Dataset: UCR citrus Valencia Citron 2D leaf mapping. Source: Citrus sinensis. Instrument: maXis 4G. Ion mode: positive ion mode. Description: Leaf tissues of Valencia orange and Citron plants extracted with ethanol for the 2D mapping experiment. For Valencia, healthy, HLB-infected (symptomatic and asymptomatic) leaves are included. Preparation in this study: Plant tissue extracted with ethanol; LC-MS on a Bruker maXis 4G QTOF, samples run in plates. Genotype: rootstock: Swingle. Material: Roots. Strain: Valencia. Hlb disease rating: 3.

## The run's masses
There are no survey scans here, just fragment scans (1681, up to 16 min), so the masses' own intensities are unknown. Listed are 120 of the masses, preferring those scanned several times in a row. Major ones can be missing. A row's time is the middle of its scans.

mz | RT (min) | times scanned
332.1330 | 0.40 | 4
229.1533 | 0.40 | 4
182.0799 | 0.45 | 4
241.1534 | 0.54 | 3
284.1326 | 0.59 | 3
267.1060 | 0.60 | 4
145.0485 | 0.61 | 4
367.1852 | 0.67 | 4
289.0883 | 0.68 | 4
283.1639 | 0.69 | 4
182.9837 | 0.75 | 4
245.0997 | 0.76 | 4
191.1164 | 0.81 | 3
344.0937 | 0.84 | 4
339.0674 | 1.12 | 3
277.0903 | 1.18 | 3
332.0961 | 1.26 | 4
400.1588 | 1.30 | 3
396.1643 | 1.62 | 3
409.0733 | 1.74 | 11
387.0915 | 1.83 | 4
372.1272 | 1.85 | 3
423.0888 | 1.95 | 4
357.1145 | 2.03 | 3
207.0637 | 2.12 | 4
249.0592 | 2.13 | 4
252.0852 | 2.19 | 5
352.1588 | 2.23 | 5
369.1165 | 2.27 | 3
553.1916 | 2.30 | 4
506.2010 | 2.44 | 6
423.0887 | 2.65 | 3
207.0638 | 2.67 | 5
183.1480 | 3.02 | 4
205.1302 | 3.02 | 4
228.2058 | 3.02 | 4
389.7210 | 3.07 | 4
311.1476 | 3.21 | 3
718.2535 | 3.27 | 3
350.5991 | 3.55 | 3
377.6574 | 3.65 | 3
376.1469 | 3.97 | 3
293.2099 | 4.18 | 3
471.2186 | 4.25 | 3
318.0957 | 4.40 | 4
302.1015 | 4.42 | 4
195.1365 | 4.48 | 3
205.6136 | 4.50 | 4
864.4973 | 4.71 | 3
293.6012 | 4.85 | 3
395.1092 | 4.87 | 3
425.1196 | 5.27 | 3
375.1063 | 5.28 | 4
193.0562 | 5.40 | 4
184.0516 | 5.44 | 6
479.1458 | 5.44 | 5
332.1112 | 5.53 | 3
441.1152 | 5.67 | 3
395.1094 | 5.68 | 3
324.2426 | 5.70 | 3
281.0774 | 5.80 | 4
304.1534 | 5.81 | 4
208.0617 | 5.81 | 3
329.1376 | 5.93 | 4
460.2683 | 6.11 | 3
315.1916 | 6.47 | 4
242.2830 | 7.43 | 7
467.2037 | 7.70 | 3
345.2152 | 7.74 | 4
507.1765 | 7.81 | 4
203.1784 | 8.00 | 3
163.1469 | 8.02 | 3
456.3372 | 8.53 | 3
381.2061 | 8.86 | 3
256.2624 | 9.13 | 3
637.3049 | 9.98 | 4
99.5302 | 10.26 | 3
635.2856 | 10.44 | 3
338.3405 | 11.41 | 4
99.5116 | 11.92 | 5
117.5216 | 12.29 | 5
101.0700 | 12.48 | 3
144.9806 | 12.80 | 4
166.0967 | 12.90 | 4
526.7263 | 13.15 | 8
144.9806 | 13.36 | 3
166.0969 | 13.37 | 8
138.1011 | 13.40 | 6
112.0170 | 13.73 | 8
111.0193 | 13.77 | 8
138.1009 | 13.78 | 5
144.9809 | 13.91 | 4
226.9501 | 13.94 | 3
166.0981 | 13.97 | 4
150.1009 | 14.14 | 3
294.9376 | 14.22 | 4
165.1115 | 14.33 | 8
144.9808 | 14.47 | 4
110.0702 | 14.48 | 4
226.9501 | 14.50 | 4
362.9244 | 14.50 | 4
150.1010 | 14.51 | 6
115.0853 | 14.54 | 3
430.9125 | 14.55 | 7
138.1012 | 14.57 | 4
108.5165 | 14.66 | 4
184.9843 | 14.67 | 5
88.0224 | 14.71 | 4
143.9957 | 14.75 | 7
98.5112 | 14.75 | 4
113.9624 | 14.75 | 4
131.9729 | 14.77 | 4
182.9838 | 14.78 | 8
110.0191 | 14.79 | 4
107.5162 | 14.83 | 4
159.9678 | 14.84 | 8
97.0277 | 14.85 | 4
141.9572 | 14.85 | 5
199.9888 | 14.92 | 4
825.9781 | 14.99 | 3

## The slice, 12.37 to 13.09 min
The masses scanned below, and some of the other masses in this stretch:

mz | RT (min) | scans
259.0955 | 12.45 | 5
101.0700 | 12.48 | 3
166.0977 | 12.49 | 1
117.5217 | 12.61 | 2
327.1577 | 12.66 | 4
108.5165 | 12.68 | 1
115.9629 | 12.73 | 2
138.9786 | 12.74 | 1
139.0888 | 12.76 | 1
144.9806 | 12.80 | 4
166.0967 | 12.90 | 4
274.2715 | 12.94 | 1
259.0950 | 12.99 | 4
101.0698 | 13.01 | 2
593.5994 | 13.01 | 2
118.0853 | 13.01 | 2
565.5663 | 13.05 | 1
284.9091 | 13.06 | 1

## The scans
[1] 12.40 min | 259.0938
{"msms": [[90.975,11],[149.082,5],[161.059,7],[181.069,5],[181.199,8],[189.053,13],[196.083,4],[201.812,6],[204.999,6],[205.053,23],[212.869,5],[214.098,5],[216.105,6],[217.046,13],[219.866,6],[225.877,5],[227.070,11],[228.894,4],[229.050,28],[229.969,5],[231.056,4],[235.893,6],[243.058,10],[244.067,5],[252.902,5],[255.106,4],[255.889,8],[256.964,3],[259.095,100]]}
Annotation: The ion is C15H15O4+. This scan alone may not settle the call.

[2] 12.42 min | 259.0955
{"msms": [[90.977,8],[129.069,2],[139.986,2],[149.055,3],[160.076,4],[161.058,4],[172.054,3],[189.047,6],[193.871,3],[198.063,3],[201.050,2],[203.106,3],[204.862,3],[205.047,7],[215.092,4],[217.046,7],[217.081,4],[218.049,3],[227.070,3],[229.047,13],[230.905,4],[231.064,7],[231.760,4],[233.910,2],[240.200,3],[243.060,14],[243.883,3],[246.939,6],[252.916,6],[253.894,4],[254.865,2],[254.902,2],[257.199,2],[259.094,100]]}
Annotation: The ion is C15H15O4+. This scan alone may not settle the call.

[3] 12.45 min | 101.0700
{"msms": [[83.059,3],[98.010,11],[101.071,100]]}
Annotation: The ion is C4H9N2O+. This scan alone may not settle the call.

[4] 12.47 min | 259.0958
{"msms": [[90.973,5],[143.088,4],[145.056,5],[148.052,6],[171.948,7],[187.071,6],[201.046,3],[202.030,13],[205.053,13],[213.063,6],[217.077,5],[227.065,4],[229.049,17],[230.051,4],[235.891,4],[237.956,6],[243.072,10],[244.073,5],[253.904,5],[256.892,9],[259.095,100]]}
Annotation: The ion is C15H15O4+. This scan alone may not settle the call.

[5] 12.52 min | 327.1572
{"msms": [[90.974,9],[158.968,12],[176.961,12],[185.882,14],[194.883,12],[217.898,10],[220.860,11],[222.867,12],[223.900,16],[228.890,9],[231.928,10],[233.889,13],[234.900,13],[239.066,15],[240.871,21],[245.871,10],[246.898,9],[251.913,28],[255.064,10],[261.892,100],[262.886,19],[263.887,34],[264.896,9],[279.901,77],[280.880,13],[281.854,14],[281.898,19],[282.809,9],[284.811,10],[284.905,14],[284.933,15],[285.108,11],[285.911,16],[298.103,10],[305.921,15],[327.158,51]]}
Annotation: Tentative composition C20H23O4+. This scan alone may not settle the call. Some main peaks are unassigned, so the spectrum may be mixed.

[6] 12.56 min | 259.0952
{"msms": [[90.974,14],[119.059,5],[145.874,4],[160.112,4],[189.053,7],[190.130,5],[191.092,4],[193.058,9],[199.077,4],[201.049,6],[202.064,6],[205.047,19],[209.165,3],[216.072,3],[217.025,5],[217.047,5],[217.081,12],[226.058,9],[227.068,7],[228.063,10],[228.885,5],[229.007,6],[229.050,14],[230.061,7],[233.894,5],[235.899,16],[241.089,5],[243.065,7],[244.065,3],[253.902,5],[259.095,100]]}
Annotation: Tentative composition C15H15O4+.

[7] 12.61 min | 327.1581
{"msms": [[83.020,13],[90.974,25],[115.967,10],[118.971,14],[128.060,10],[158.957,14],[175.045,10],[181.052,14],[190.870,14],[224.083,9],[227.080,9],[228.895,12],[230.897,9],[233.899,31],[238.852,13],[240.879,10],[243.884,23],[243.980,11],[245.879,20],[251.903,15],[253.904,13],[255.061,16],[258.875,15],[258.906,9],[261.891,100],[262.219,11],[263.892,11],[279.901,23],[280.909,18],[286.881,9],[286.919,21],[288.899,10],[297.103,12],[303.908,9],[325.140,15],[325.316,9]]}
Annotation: Tentative composition C20H23O4+. This scan alone may not settle the call. Some main peaks are unassigned, so the spectrum may be mixed.

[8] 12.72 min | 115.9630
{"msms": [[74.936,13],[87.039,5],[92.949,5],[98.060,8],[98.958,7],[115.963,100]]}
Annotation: Likely inorganic or metal-containing ion. This scan alone may not settle the call. Estimated probability 0.76.

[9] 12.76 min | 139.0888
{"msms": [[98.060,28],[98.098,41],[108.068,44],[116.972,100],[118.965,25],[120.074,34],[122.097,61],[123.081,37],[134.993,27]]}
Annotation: Not annotated.

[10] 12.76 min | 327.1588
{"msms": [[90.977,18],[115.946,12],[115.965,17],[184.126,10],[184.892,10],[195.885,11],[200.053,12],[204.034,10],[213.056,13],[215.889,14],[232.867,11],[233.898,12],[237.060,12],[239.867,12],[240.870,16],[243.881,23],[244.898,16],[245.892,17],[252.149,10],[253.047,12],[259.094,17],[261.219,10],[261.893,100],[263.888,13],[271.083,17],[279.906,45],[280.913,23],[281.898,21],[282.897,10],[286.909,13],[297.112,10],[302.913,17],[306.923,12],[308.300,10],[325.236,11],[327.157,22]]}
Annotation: Tentative composition C20H23O4+. This scan alone may not settle the call. Some main peaks are unassigned, so the spectrum may be mixed.

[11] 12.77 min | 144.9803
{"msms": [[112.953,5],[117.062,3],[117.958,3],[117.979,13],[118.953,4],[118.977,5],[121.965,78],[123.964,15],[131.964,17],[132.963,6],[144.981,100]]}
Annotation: Likely inorganic or metal-containing ion. Estimated probability 0.80.

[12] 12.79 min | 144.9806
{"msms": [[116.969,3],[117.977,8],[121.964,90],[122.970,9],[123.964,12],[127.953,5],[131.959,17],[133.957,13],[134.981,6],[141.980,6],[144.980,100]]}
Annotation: Likely inorganic or metal-containing ion. Estimated probability 0.80.

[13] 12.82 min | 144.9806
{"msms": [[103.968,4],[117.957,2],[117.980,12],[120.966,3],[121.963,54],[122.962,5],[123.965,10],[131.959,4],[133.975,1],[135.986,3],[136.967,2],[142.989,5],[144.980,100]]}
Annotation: Likely inorganic or metal-containing ion. Estimated probability 0.80.

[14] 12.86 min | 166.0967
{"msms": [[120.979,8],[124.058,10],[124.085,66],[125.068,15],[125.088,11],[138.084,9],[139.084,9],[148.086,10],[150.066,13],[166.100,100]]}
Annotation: Losses from the precursor: HCN to 139.084, C2H2O to 124.085. Candidate ion formulas, none certain: C8H12N3O+ 0.76. If right, neutral C8H11N3O, [M+H]+. Assuming C8H12N3O+: assigned ions: 150.066 C7H8N3O+, 148.086 C8H10N3+, 139.084 C7H11N2O+, 124.085 C6H10N3+.

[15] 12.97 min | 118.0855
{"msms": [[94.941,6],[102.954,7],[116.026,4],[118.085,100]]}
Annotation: Tentative composition C5H12NO2+. This scan alone may not settle the call.

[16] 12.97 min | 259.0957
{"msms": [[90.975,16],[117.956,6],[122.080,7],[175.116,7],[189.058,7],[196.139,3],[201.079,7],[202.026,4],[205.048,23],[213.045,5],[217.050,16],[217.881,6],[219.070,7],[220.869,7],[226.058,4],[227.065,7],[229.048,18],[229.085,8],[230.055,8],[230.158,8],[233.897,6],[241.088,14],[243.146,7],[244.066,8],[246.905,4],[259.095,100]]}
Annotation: Tentatively Ptaeroxylin, CC1=CCc2c(cc3oc(C)cc(=O)c3c2O)OC1 or a related isomer (C15H14O4, [M+H]+).

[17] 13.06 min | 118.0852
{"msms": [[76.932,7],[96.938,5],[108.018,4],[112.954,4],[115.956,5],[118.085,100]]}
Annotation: The ion is C5H12NO2+. This scan alone may not settle the call.

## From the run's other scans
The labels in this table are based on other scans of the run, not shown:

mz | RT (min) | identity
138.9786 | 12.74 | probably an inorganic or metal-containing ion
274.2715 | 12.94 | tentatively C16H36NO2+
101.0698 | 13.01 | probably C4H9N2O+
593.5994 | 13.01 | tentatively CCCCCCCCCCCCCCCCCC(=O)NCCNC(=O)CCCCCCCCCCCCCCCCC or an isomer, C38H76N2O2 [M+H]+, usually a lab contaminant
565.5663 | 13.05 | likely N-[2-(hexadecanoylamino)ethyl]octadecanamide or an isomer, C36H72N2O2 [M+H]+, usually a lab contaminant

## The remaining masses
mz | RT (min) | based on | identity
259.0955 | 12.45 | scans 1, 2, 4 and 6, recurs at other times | probably C15H15O4+ (perhaps background, or a peak's tail)
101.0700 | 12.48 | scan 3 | probably C4H9N2O+
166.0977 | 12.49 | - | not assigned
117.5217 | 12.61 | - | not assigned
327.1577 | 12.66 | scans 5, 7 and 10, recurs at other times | tentatively C20H23O4+ (the spectrum may be mixed) (perhaps background, or a peak's tail)
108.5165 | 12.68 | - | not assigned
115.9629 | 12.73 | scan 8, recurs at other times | probably an inorganic or metal-containing ion (perhaps background, or a peak's tail)
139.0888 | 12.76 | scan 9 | not assigned
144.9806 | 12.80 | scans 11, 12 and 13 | probably an inorganic or metal-containing ion
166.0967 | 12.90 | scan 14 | not assigned
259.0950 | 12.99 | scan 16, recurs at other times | tentatively Ptaeroxylin or an isomer, C15H14O4 [M+H]+ (perhaps background, or a peak's tail)
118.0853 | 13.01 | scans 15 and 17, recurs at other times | tentatively C5H12NO2+ (perhaps background, or a peak's tail)
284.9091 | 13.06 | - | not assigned